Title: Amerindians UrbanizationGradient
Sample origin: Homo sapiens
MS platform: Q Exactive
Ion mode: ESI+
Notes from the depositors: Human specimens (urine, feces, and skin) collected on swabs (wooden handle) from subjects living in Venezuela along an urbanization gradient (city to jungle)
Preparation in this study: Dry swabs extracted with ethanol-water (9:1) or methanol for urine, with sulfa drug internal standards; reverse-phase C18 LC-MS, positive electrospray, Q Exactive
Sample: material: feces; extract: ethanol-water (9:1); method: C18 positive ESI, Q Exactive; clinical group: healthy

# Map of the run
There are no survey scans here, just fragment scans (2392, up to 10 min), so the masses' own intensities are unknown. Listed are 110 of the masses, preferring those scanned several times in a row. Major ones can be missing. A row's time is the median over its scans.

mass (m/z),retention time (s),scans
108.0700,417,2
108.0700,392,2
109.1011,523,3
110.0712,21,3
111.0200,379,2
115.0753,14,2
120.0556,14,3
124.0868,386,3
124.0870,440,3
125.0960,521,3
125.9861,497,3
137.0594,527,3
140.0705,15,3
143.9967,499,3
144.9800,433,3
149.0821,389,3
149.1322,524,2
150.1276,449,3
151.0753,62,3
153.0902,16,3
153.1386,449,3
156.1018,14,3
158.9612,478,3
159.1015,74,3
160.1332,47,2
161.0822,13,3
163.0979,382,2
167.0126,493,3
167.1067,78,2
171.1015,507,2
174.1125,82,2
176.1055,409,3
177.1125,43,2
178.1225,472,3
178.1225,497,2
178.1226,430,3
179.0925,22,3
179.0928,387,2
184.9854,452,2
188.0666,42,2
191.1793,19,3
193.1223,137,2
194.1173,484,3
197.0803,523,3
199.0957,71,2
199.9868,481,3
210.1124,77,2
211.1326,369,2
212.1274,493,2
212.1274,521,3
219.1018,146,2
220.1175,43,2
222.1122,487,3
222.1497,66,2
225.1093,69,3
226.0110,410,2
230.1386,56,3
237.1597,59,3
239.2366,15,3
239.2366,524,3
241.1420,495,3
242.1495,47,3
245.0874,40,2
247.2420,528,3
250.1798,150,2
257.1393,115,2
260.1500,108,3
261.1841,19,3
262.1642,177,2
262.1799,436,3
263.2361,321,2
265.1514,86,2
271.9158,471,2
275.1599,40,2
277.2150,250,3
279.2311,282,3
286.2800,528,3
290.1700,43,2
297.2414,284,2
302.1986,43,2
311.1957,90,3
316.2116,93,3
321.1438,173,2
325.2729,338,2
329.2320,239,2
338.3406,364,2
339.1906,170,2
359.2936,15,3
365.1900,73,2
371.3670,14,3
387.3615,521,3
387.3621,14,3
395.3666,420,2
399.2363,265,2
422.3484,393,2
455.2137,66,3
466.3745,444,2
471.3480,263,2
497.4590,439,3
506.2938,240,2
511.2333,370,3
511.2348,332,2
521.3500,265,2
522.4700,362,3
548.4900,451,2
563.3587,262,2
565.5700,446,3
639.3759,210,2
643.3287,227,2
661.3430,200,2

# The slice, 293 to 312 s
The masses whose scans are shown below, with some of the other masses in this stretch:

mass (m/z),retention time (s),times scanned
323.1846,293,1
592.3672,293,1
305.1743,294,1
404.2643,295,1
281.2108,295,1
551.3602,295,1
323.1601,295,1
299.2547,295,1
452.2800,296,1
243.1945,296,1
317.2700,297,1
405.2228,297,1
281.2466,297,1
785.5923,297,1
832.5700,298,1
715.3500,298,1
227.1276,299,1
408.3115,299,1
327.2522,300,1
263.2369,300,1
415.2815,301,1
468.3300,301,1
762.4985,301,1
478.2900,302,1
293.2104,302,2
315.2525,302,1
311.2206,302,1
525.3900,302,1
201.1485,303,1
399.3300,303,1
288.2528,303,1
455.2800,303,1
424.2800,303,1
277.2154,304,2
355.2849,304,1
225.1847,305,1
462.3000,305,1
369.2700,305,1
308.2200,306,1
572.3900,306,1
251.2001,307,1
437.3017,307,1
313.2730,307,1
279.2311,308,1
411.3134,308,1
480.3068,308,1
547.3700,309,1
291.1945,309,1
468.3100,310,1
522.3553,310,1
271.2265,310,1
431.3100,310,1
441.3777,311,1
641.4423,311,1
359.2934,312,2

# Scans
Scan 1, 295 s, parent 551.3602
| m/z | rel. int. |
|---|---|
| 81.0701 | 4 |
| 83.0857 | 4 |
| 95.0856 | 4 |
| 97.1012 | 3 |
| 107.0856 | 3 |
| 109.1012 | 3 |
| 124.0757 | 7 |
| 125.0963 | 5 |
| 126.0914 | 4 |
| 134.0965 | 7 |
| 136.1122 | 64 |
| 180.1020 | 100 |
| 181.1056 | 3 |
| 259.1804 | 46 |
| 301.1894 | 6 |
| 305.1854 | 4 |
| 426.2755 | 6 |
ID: Small ions: 136.1122 C9H14N+, 134.0965 C9H12N+.

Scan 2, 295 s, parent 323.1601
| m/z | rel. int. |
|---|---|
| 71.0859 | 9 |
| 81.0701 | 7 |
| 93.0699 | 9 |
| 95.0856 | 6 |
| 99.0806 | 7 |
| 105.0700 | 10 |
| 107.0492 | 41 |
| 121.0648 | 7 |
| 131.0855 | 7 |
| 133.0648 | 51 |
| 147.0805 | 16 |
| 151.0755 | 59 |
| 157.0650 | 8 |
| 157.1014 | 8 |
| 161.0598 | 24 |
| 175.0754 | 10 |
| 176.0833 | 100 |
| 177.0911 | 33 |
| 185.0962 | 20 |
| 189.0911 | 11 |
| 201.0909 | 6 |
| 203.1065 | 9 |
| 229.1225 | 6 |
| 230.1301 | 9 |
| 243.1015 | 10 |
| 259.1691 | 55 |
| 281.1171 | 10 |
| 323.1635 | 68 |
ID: Small ions: 157.1014 C12H13+, 105.0700 C8H9+, 93.0699 C7H9+, 81.0701 C6H9+, 71.0859 C5H11+.

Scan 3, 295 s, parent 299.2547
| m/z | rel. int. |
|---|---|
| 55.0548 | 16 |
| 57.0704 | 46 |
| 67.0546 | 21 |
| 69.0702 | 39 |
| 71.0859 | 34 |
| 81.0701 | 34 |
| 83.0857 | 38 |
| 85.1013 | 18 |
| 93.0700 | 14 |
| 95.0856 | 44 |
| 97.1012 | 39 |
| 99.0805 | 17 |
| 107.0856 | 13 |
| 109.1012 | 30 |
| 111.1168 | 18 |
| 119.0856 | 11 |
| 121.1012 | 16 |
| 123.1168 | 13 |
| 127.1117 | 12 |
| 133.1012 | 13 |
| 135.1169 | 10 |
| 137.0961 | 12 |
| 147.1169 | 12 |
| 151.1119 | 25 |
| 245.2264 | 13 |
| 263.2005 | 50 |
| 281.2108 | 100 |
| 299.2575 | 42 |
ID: Likely formula C18H34O3 ([M+H]+, ion C18H35O3+). Confidence 0.76.

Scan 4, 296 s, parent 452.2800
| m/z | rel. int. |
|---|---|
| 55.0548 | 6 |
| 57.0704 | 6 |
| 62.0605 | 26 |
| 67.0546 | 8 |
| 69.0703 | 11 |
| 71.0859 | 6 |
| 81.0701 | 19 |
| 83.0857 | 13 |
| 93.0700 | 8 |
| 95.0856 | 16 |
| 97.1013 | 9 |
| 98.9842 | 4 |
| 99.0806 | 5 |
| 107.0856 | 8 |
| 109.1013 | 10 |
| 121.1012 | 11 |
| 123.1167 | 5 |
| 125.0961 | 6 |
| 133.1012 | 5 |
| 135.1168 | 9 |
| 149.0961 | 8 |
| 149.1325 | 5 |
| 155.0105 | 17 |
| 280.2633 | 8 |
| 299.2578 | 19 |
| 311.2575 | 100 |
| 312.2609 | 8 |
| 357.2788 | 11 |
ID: [M+H]+ of C21H42NO7P. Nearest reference: LPE 16:1; the fit is partial.

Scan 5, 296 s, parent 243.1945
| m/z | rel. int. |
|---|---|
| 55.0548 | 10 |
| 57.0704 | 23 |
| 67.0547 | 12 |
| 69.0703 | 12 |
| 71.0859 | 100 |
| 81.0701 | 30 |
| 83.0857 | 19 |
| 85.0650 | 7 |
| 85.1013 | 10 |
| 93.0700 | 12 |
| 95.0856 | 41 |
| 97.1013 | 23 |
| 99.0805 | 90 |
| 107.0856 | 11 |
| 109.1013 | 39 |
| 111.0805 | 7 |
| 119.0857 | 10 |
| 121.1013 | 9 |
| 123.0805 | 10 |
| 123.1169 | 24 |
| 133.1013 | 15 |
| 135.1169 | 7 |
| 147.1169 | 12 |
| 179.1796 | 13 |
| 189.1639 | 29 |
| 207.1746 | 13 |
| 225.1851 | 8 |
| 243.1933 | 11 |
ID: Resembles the [M+H-H2O]+ spectrum of FA 18:1;O2 (m/z 297.2424); the precursor differs by -C4H6. That gives C14H27O3+. The scaffold is a hypothesis.

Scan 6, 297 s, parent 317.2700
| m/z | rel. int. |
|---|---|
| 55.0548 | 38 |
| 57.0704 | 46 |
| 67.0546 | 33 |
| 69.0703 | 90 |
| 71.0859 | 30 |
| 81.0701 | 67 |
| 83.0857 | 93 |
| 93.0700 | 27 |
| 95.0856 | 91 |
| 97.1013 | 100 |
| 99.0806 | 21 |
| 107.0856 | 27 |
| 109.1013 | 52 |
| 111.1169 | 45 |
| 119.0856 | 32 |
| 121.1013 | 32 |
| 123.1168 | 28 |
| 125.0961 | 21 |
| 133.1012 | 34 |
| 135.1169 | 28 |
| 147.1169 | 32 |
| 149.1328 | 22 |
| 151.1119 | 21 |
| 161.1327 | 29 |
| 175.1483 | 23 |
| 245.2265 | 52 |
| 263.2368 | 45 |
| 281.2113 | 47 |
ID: [M+H]+ of C18H36O4; probably 9,10-Dihydroxystearic acid, CCCCCCCCC(O)C(O)CCCCCCCC(=O)O or a near isomer. Confidence 0.82.

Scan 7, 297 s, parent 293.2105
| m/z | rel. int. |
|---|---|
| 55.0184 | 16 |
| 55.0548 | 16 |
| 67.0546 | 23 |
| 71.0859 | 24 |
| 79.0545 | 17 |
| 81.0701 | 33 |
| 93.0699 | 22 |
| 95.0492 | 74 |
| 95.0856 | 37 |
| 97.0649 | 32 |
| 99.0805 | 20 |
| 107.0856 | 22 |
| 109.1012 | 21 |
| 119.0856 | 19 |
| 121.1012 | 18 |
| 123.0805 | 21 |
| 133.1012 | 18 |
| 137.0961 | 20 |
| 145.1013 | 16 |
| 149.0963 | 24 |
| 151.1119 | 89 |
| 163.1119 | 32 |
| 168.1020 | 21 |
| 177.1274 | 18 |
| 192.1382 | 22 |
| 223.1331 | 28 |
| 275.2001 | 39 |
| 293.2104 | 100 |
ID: Ion formula C18H29O3+; adduct and structure open. Confidence 1.00.

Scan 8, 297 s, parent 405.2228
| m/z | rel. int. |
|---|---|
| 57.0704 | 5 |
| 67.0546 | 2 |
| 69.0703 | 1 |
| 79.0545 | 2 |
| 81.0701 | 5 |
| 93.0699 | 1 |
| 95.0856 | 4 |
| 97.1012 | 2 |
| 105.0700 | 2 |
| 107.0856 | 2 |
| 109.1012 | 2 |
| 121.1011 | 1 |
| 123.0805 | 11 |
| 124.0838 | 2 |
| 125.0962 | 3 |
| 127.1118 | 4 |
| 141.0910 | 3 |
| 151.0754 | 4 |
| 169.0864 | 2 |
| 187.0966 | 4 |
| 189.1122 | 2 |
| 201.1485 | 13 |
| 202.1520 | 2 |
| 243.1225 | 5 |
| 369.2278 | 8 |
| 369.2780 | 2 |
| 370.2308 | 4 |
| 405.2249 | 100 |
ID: Small ions: 109.1012 C8H13+, 105.0700 C8H9+, 95.0856 C7H11+, 81.0701 C6H9+, 57.0704 C4H9+. Ranked ion formulas (unconfirmed): C21H34NaO6+ 0.08.

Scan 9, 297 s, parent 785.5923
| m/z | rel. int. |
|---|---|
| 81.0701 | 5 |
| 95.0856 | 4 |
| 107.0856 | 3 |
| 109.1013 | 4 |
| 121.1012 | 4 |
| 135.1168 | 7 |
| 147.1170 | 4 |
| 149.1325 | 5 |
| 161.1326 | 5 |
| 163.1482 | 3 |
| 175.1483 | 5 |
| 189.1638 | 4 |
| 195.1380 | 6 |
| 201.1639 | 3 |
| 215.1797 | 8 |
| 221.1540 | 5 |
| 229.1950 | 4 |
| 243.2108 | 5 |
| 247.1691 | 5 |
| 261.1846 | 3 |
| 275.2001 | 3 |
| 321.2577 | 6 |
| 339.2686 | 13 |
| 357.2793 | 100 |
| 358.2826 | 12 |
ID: Ion formula C48H81O8+; adduct and structure open. This scan alone may not settle the call. Confidence 0.97.

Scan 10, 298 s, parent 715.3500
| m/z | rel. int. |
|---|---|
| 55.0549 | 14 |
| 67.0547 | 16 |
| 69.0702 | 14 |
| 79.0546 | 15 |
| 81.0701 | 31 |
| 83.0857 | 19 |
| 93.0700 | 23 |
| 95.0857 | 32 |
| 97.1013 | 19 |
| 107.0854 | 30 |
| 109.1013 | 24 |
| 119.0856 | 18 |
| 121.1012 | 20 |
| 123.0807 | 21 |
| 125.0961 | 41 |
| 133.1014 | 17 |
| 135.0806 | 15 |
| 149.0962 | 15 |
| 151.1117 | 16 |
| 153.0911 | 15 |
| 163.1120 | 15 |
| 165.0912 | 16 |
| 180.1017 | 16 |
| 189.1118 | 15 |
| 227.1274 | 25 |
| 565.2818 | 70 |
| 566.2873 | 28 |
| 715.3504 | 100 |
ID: Small ions: 109.1013 C8H13+, 107.0854 C8H11+, 95.0857 C7H11+, 93.0700 C7H9+, 81.0701 C6H9+. Ranked ion formulas (unconfirmed): C35H55O15+ 0.20.

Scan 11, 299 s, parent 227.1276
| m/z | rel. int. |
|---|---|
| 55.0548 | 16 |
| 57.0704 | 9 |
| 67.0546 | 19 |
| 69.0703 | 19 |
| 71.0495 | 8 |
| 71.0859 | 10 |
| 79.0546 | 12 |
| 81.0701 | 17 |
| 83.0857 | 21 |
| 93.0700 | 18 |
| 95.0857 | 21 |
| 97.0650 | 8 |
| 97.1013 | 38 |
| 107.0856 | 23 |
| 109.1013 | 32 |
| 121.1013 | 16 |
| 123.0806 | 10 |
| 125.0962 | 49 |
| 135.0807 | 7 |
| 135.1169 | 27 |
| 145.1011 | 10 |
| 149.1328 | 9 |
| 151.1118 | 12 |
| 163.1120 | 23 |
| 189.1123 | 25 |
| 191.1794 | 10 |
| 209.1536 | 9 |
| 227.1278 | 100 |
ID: Ion formula C12H19O4+; adduct and structure open. Confidence 0.99.

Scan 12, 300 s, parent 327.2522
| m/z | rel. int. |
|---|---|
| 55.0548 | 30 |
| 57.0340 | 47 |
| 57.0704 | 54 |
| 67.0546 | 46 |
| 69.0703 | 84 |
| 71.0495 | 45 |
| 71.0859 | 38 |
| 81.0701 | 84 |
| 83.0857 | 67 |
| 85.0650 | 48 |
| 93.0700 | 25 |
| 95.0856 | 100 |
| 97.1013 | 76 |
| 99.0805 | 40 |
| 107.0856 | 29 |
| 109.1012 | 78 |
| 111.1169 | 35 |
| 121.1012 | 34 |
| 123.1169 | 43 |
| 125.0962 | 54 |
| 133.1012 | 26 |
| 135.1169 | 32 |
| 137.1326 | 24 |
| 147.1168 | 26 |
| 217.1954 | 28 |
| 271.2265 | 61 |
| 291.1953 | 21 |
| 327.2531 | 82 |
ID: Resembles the [M+H]+ spectrum of MG 18:1 (m/z 357.2999); the precursor differs by -C2H6. Formula C19H34O4, [M+H]+. Treat the relationship as a lead only.

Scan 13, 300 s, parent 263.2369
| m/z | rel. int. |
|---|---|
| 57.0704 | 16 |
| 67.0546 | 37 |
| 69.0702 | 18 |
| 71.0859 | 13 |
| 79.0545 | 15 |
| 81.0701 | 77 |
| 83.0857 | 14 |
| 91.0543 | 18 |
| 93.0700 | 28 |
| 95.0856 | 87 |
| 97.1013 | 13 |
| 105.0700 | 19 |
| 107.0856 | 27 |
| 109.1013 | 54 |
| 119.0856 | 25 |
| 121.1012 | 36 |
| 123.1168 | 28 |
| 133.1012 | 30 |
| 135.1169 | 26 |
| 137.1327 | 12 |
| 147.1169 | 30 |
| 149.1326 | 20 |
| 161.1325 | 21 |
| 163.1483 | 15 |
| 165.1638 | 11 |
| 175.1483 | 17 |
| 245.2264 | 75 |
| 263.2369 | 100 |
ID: Ion formula C18H31O+; adduct and structure open. Confidence 1.00. Class: Fatty Acyls.

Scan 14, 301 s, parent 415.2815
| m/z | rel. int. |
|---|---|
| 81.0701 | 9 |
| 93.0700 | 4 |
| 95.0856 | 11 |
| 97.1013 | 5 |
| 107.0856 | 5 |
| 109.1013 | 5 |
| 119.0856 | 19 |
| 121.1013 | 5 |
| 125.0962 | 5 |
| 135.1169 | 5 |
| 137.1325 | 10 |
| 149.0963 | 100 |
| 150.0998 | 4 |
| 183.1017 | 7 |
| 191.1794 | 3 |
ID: Likely formula C24H40O4 ([M+Na]+, ion C24H40NaO4+). This scan alone may not settle the call. Confidence 0.78.
Ranked candidates for C24H40O4 [M+Na]+: Deoxycholic acid, CC(CCC(=O)O)C1CCC2C3CCC4CC(O)CCC4(C)C3CC(O)C12C (27%); CC(CCC(=O)O)C1CCC2C3CCC4CC(O)CCC4(C)C3C(O)CC12C (6%); ChenoDeoxyCholic acid, CC(CCC(=O)O)C1CCC2C3C(O)CC4CC(O)CCC4(C)C3CCC12C (5%); none of these (62%)

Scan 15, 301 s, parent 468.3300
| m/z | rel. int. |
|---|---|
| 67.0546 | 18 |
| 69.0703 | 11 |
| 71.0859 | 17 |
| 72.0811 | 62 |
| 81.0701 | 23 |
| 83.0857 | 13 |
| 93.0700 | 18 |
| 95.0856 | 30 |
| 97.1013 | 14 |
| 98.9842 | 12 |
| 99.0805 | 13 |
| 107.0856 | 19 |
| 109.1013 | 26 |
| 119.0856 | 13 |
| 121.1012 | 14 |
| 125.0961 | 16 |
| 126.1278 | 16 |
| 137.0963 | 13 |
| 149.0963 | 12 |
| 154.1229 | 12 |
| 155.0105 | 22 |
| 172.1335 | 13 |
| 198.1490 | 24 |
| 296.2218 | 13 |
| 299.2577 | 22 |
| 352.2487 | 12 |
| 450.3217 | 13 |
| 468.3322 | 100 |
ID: Precursor loses H2O to 450.3217. Tentative composition C26H46NO6+. Confidence 0.81.

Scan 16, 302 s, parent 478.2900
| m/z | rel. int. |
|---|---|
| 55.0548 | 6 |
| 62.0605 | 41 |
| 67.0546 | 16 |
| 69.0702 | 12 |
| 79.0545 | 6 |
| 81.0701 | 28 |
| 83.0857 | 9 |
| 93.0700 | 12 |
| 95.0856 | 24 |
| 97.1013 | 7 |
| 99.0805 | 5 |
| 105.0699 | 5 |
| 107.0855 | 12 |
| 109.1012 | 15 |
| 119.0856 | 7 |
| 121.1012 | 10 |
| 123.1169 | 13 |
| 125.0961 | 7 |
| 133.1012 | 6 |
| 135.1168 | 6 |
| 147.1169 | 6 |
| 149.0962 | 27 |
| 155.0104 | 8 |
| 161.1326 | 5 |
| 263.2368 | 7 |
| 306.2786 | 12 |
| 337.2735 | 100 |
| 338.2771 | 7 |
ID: [M+H]+ of LPE 18:2, C23H44NO7P (rule-based lipid annotation).

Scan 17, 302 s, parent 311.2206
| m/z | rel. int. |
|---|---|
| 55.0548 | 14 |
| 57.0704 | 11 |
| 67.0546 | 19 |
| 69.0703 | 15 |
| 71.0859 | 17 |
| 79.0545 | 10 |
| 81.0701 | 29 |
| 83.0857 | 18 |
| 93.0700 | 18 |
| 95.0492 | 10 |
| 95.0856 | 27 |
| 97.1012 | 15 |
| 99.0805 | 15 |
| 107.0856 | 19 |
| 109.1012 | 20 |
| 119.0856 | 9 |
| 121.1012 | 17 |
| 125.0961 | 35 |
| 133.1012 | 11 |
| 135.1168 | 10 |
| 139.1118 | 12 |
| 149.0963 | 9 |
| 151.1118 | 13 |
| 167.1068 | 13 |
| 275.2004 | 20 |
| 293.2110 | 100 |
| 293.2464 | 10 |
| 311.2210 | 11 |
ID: Ion formula C18H31O4+; adduct and structure open. Confidence 1.00.

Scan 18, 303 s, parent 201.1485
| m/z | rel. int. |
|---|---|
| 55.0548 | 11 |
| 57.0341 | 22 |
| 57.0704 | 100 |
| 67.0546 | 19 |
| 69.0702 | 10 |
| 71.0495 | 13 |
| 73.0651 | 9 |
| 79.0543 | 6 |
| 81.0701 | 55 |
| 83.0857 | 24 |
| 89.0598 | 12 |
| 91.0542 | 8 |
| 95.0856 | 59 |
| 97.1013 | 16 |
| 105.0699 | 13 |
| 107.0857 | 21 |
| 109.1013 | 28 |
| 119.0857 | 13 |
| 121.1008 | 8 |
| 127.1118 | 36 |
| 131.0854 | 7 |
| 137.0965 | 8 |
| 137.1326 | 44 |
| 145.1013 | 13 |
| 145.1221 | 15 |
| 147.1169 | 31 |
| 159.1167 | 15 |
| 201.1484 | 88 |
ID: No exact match. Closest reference: MG 12:0 ([M+H-H2O]+ 257.2111), shifted by -56.0626 (-C4H8). Ion formula C11H21O3+. The formula is firmer than the structure.

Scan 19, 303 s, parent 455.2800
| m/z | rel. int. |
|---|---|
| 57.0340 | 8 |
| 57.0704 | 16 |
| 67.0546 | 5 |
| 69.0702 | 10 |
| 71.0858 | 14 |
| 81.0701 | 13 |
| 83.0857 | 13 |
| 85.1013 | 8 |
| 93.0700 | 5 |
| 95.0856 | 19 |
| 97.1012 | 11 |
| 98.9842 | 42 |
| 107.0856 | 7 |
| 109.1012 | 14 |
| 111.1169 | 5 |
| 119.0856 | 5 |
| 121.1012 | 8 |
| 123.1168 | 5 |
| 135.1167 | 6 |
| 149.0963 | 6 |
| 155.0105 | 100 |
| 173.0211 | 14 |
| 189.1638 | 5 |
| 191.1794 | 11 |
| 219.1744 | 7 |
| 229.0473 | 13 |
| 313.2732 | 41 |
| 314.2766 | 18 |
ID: Tentatively the lipid LPG O-15:1 (C21H43O8P, [M+H]+). Confidence 0.67.

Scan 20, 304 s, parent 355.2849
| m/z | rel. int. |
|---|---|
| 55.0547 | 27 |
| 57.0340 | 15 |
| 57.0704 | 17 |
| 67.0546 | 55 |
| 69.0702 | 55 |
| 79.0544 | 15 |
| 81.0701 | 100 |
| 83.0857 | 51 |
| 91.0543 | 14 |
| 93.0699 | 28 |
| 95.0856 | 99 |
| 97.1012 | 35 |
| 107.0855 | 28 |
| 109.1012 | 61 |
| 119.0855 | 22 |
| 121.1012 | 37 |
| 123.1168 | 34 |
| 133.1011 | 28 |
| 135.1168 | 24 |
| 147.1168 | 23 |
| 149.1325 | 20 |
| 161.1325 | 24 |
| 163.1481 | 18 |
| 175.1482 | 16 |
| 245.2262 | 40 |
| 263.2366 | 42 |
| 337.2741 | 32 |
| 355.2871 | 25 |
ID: Likely formula C21H38O4 ([M+H]+, ion C21H39O4+). Confidence 0.95.

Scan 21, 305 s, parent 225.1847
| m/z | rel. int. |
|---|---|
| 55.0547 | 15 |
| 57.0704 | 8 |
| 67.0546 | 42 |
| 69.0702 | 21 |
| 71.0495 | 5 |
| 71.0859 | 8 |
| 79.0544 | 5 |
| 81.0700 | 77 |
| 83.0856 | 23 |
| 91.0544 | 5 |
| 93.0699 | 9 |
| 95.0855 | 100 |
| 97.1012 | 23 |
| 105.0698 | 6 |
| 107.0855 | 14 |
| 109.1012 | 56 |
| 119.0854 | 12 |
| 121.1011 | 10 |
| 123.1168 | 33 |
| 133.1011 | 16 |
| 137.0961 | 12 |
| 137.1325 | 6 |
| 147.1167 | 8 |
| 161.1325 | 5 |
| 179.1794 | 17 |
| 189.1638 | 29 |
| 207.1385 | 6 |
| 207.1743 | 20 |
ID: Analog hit: 12-Hydroxy lauric acid | O=C(O)CCCCCCCCCCCO | [M+H-H2O]+ | delta +26.0157 | +C2H2. That gives C14H25O2+. Probably C2H2 more (two carbons and a double bond); the site is not known. The scaffold is a hypothesis.

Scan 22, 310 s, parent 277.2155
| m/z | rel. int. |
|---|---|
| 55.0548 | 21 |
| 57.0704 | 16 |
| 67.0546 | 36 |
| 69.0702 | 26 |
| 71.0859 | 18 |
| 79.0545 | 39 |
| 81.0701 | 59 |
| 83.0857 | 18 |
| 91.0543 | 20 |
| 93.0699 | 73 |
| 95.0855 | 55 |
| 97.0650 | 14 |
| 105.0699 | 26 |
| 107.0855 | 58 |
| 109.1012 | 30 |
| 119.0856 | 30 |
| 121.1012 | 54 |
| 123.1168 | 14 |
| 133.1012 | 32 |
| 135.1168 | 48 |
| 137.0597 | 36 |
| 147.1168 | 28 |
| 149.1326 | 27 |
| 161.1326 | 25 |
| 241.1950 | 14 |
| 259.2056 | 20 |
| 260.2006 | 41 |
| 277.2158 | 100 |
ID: Ion formula C18H29O2+; adduct and structure open. Confidence 1.00.

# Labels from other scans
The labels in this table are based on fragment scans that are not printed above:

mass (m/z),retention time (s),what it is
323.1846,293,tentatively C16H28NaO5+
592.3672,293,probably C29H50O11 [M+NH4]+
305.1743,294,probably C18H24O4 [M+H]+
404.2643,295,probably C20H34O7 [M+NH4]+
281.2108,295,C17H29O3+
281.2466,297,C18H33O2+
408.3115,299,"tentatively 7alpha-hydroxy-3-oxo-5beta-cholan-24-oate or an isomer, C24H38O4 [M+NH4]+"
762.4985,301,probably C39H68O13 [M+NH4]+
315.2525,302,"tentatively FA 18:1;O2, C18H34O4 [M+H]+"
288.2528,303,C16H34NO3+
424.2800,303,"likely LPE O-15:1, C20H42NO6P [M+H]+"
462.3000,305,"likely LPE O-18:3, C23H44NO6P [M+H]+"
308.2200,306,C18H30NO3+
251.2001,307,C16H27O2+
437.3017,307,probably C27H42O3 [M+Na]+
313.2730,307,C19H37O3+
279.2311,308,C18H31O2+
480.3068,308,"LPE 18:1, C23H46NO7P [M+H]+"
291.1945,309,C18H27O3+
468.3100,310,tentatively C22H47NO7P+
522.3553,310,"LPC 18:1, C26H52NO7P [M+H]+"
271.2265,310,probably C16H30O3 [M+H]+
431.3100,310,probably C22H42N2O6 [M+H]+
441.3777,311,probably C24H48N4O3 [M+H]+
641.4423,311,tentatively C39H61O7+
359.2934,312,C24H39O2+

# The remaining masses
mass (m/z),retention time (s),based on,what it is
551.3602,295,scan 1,unknown
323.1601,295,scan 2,unknown
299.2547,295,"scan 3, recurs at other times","probably C18H34O3 [M+H]+ (perhaps background, or a peak's tail)"
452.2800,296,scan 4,"tentatively LPE 16:1 or an isomer, C21H42NO7P [M+H]+"
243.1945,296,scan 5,C14H27O3+
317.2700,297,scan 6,"likely 9,10-Dihydroxystearic acid or an isomer, C18H36O4 [M+H]+"
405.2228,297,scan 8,unknown
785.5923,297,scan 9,probably C48H81O8+
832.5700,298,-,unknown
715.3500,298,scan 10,unknown
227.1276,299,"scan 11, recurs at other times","C12H19O4+ (perhaps background, or a peak's tail)"
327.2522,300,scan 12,probably C19H34O4 [M+H]+
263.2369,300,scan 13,C18H31O+
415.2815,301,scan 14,probably C24H40O4 [M+Na]+
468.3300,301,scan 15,tentatively C26H46NO6+
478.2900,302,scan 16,"LPE 18:2, C23H44NO7P [M+H]+"
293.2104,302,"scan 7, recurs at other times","C18H29O3+ (perhaps background, or a peak's tail)"
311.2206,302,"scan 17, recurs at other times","C18H31O4+ (perhaps background, or a peak's tail)"
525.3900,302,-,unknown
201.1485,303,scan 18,C11H21O3+
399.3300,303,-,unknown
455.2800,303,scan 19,"tentatively LPG O-15:1, C21H43O8P [M+H]+"
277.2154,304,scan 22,C18H29O2+
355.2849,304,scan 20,probably C21H38O4 [M+H]+
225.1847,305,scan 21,C14H25O2+
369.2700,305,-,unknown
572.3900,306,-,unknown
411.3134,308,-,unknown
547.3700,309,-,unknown